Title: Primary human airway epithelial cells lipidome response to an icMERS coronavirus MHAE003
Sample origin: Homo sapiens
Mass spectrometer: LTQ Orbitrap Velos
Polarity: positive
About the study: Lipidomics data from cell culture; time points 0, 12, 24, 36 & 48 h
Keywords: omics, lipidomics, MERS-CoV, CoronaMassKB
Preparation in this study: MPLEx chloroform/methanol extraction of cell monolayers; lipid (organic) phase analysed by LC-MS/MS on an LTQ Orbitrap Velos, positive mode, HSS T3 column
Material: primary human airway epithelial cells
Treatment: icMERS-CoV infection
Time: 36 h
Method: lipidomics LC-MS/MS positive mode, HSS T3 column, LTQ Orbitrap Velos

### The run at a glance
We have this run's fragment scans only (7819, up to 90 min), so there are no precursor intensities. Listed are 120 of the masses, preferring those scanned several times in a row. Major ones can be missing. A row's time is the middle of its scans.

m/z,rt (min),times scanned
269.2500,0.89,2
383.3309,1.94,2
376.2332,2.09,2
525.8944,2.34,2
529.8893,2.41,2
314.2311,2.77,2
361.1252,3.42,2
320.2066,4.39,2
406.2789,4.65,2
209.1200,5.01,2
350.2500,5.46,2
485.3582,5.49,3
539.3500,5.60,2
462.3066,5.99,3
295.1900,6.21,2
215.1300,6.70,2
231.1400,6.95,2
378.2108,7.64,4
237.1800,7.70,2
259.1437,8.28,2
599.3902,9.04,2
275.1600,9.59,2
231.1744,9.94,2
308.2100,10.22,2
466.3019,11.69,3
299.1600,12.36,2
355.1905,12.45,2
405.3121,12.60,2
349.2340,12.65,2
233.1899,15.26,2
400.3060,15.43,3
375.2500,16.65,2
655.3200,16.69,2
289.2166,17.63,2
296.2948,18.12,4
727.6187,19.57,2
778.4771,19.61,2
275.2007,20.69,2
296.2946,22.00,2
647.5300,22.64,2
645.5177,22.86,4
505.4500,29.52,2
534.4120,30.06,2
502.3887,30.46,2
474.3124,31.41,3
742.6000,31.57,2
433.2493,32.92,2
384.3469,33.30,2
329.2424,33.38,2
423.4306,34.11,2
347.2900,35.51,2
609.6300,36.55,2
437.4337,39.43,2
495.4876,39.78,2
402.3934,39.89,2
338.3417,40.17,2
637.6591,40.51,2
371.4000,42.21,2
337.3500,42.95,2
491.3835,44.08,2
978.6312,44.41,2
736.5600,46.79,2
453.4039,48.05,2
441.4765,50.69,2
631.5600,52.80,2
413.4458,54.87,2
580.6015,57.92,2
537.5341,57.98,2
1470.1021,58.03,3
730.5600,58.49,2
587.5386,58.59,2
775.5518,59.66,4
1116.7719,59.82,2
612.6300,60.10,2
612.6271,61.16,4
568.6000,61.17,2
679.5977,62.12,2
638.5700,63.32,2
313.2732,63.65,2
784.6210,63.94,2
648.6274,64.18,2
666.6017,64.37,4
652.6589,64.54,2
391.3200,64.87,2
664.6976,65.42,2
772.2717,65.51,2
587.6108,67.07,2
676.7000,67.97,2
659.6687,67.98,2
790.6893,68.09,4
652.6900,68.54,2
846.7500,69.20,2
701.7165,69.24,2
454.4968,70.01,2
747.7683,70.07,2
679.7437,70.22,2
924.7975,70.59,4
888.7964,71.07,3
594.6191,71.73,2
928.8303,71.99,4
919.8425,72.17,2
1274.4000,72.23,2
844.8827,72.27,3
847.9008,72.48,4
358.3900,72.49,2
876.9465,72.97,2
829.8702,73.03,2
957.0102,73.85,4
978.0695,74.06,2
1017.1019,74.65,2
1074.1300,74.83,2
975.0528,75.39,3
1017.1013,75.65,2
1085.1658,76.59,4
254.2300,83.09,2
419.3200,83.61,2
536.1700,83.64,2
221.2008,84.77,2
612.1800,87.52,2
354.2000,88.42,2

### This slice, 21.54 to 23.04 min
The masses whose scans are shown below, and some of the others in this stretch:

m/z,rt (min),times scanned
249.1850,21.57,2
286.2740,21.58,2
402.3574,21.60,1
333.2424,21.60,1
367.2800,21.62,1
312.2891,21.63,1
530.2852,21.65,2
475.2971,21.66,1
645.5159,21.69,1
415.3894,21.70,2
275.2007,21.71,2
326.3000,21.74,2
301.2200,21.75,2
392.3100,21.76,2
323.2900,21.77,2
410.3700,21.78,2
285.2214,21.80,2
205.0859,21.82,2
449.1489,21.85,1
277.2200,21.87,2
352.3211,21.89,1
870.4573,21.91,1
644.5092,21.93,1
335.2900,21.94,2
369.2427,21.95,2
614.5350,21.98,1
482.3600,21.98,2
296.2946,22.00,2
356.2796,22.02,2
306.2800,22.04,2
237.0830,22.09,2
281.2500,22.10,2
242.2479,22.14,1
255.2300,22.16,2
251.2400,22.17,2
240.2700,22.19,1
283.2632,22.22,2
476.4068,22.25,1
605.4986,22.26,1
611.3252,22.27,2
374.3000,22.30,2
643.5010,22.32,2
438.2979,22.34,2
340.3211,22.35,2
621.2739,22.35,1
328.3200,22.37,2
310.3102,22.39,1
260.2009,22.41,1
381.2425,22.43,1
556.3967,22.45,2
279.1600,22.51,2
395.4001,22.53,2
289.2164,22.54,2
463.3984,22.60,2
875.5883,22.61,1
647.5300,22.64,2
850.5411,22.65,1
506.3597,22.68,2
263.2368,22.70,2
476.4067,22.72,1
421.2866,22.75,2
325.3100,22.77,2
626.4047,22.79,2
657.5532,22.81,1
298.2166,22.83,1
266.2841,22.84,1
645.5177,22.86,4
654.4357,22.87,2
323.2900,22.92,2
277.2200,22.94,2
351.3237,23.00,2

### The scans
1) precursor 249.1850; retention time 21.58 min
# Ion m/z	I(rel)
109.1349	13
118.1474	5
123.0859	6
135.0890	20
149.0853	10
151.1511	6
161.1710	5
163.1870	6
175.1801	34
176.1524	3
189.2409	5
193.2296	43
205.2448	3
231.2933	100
The ion is C16H25O2+. This scan alone may not settle the call. Much of the strong signal is not assigned to this ion.

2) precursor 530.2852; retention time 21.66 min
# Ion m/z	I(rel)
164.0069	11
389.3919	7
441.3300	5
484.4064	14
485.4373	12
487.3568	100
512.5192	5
The ion is C24H46NNaO8P+. This scan alone may not settle the call. Much of the strong signal is not assigned to this ion.

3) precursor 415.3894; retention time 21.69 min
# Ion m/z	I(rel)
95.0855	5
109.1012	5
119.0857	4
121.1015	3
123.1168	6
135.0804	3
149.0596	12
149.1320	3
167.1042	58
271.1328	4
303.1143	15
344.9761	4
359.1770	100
Small ions: 123.1168 C9H15+, 109.1012 C8H13+.

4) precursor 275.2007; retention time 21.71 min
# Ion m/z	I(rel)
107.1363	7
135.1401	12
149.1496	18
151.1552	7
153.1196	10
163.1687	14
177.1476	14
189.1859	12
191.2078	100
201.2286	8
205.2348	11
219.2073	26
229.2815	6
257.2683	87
The ion is C18H27O2+. This scan alone may not settle the call. Much of the strong signal is not assigned to this ion.

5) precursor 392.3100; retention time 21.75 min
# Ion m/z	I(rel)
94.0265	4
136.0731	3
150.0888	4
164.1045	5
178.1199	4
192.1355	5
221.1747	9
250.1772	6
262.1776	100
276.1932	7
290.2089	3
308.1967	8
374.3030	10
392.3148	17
Tentative formulas, best first: C19H42N3O5+, score 0.70. The first would be C19H41N3O5 as [M+H]+. Under C19H42N3O5+: assigned product ions: 374.3030 C19H40N3O4+, 250.1772 C10H24N3O4+, 221.1747 C11H25O4+.

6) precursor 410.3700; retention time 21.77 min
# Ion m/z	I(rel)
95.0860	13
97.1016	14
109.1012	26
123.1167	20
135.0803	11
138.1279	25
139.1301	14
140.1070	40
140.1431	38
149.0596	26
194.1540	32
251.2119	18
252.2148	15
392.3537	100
Small ions: 140.1431 C9H18N+, 138.1279 C9H16N+, 123.1167 C9H15+, 109.1012 C8H13+, 97.1016 C7H13+, 95.0860 C7H11+.

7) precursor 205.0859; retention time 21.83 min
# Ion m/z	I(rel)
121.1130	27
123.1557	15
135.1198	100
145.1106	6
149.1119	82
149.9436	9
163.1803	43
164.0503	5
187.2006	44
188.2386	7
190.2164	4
The ion is C12H13O3+. This scan alone may not settle the call. Much of the strong signal is not assigned to this ion.

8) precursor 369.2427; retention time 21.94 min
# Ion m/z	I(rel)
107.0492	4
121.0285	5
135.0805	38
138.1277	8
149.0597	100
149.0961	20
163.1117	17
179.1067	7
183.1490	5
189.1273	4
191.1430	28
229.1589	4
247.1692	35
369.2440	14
Ion C24H33O3+, likely [M+H]+ of C24H32O3; structure open.
Annotated peaks: 107.0492 = C7H7O+; 121.0285 = C7H5O2+; 135.0805 = C9H11O+; 149.0597 = C9H9O2+; 149.0961 = C10H13O+; 163.1117 = C11H15O+; 179.1067 = C11H15O2+; 189.1273 = C13H17O+; 191.1430 = C13H19O+; 229.1589 = C16H21O+; 247.1692 = C16H23O2+; 369.2440 = C24H33O3+ precursor

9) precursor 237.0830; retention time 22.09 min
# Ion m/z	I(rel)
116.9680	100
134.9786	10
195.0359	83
Reads as inorganic or metal-containing ion.

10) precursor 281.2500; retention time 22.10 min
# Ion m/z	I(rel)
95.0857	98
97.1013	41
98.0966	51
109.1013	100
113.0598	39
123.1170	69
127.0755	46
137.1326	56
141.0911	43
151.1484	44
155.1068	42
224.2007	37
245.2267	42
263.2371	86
Not annotated.

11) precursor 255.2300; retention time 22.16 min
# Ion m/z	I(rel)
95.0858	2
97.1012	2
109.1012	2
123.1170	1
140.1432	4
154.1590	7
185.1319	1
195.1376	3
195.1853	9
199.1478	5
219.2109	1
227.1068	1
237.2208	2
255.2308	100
Tentative composition C16H31O2+. This scan alone may not settle the call.

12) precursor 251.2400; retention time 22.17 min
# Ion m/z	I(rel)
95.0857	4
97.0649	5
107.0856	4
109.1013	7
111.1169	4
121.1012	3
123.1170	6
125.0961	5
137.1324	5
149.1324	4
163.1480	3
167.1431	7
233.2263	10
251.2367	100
Not annotated.

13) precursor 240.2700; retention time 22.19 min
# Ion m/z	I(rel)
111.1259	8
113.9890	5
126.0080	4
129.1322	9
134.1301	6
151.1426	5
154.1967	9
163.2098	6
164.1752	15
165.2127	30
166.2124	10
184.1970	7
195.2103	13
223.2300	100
Tentative composition C16H34N+. This scan alone may not settle the call.

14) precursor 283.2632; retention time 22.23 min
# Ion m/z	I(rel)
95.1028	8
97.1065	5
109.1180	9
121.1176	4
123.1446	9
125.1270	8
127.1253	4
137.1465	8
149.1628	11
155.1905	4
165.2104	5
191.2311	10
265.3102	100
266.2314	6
Tentative composition C18H35O2+. Much of the strong signal is not assigned to this ion.

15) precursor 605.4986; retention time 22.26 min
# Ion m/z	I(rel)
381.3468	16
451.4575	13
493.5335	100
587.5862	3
Reads as inorganic or metal-containing ion. This scan alone may not settle the call.

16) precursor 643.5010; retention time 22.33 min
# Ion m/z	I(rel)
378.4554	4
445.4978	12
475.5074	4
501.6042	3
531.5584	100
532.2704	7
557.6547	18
Reads as inorganic or metal-containing ion.

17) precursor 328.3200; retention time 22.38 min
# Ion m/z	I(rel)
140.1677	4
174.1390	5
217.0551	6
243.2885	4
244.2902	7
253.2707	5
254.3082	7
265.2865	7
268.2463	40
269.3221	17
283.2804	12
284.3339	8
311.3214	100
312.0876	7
The ion is C20H42NO2+. This scan alone may not settle the call. Much of the strong signal is not assigned to this ion.

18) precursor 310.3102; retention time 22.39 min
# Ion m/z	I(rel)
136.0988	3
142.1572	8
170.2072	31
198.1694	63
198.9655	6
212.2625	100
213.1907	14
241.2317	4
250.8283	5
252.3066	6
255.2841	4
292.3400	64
Tentative composition C20H40NO+. This scan alone may not settle the call. Much of the strong signal is not assigned to this ion.

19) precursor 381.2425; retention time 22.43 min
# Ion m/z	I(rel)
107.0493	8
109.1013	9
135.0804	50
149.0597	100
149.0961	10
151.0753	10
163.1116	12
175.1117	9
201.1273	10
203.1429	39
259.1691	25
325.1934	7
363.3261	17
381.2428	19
Tentative composition C25H33O3+.
Annotated peaks: 107.0493 = C7H7O+; 109.1013 = C8H13+; 135.0804 = C9H11O+; 149.0597 = C9H9O2+; 149.0961 = C10H13O+; 151.0753 = C9H11O2+; 163.1116 = C11H15O+; 175.1117 = C12H15O+; 201.1273 = C14H17O+; 203.1429 = C14H19O+; 259.1691 = C17H23O2+; 381.2428 = C25H33O3+ precursor

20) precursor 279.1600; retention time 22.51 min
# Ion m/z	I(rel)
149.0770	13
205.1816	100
The ion is C16H23O4+. This scan alone may not settle the call. Much of the strong signal is not assigned to this ion.

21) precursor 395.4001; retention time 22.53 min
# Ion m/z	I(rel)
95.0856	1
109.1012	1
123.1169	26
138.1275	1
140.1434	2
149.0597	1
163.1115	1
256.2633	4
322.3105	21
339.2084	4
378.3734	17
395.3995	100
Tentatively N-(2,2,6,6-tetramethylpiperidin-4-yl)hexadecanamide, CCCCCCCCCCCCCCCC(=O)NC1CC(C)(C)NC(C)(C)C1 or a related isomer (C25H50N2O, [M+H]+). Class: Fatty Acyls.
Annotated peaks: 109.1012 = C8H13+; 123.1169 = C9H15+; 140.1434 = C9H18N+; 163.1115 = C11H15O+; 256.2633 = C16H34NO+; 322.3105 = C21H40NO+ (C4H11N lost); 378.3734 = C25H48NO+ (NH3 lost); 395.3995 = C25H51N2O+ precursor

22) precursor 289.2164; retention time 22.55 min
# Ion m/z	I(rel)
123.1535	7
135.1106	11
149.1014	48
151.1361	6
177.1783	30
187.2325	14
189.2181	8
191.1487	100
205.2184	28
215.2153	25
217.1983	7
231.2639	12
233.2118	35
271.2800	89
The ion is C19H29O2+. This scan alone may not settle the call. Much of the strong signal is not assigned to this ion.

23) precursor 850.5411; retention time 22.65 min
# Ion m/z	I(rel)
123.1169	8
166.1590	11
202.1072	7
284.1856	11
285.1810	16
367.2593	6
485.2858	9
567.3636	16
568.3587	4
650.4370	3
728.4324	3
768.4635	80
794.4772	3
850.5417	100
Small ions: 166.1590 C11H20N+, 123.1169 C9H15+.

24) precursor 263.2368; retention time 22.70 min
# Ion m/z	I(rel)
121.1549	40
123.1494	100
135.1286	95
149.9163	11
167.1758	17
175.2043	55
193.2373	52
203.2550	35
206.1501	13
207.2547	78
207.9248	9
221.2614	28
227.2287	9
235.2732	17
The ion is C18H31O+. This scan alone may not settle the call. Much of the strong signal is not assigned to this ion.

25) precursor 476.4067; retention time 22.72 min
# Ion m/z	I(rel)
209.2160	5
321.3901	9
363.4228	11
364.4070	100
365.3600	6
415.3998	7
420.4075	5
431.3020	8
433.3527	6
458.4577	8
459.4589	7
Tentative formulas, best first: C30H54NO3+, score 0.16.

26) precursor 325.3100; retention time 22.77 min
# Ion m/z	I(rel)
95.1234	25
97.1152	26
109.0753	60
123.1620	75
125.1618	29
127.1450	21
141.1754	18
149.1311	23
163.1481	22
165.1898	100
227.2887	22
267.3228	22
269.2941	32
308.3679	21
The ion is C21H41O2+. This scan alone may not settle the call. Much of the strong signal is not assigned to this ion.

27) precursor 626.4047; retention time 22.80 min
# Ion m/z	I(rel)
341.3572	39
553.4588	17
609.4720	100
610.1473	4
The ion is C37H56NO7+. This scan alone may not settle the call. Much of the strong signal is not assigned to this ion.

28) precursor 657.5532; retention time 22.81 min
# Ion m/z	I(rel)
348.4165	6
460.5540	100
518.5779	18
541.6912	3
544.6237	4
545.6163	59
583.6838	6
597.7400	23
Reads as inorganic or metal-containing ion.

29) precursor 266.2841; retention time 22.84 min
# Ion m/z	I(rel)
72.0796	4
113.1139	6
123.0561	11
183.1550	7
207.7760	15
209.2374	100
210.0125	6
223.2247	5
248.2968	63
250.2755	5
Tentative composition C18H36N+. This scan alone may not settle the call. Much of the strong signal is not assigned to this ion.

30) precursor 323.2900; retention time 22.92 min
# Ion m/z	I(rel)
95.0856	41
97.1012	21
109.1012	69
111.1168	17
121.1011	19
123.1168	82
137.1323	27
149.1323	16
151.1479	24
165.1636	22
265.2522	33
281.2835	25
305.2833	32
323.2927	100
Small ions: 123.1168 C9H15+, 121.1011 C9H13+, 111.1168 C8H15+, 109.1012 C8H13+, 97.1012 C7H13+, 95.0856 C7H11+.

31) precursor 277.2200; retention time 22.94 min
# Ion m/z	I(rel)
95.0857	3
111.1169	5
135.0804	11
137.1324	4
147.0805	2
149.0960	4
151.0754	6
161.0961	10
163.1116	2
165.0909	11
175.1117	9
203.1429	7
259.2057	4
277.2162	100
No confident match or formula.

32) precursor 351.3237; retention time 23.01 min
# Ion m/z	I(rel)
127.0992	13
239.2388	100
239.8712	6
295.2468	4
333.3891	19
Tentative composition C19H39N6+. This scan alone may not settle the call. Much of the strong signal is not assigned to this ion.

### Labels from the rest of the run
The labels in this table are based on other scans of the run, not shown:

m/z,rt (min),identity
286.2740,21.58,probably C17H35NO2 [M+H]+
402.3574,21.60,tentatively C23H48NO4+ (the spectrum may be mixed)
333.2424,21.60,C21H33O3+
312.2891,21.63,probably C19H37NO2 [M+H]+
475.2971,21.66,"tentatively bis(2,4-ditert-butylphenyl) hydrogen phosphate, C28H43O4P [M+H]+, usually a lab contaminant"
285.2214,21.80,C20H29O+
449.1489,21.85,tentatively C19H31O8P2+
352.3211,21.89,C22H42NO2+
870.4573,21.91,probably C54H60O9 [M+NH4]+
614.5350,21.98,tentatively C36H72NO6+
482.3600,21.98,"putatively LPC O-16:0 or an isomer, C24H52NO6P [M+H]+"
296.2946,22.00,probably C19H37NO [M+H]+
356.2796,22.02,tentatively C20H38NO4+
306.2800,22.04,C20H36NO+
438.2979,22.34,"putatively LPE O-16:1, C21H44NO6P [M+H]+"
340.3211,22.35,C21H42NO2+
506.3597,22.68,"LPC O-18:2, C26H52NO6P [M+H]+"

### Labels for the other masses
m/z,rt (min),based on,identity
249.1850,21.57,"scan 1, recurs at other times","probably C16H25O2+ (the spectrum may be mixed) (perhaps background, or a peak's tail)"
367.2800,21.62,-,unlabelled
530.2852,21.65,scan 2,probably C24H46NNaO8P+ (the spectrum may be mixed)
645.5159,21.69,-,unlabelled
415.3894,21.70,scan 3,unlabelled
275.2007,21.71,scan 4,probably C18H27O2+ (the spectrum may be mixed)
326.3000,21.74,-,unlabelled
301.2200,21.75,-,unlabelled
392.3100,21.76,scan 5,unlabelled
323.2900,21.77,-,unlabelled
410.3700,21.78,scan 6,unlabelled
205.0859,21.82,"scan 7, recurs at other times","probably C12H13O3+ (the spectrum may be mixed) (perhaps background, or a peak's tail)"
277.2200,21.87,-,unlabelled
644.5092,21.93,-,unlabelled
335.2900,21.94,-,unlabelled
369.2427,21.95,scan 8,probably C24H32O3 [M+H]+
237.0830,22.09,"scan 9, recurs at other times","probably an inorganic or metal-containing ion (perhaps background, or a peak's tail)"
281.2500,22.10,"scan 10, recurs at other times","unlabelled (perhaps background, or a peak's tail)"
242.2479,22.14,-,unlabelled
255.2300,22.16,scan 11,tentatively C16H31O2+
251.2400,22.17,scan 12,unlabelled
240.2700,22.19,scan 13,tentatively C16H34N+
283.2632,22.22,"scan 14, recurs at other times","tentatively C18H35O2+ (the spectrum may be mixed) (perhaps background, or a peak's tail)"
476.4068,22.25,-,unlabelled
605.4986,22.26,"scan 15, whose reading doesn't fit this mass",unlabelled
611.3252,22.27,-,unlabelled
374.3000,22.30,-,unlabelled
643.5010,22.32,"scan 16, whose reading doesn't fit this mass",unlabelled
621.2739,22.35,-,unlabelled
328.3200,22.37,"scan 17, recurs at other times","probably C20H42NO2+ (the spectrum may be mixed) (perhaps background, or a peak's tail)"
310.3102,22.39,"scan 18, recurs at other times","tentatively C20H40NO+ (the spectrum may be mixed) (perhaps background, or a peak's tail)"
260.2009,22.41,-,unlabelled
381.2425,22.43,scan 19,tentatively C25H33O3+
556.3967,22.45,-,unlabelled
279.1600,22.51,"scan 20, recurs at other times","probably C16H23O4+ (the spectrum may be mixed) (perhaps background, or a peak's tail)"
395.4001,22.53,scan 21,"tentatively N-(2,2,6,6-tetramethylpiperidin-4-yl)hexadecanamide or an isomer, C25H50N2O [M+H]+, usually a lab contaminant"
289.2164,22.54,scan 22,probably C19H29O2+ (the spectrum may be mixed)
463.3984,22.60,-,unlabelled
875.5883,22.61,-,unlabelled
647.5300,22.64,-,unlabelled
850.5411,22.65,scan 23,unlabelled
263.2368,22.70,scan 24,probably C18H31O+ (the spectrum may be mixed)
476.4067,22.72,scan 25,unlabelled
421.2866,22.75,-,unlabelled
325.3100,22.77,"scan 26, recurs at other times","probably C21H41O2+ (the spectrum may be mixed) (perhaps background, or a peak's tail)"
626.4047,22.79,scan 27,probably C37H56NO7+ (the spectrum may be mixed)
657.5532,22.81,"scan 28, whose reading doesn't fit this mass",unlabelled
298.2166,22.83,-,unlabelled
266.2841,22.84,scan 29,tentatively C18H36N+ (the spectrum may be mixed)
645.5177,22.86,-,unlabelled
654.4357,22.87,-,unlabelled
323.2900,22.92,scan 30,unlabelled
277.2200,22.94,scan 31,unlabelled
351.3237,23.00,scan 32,tentatively C19H39N6+ (the spectrum may be mixed)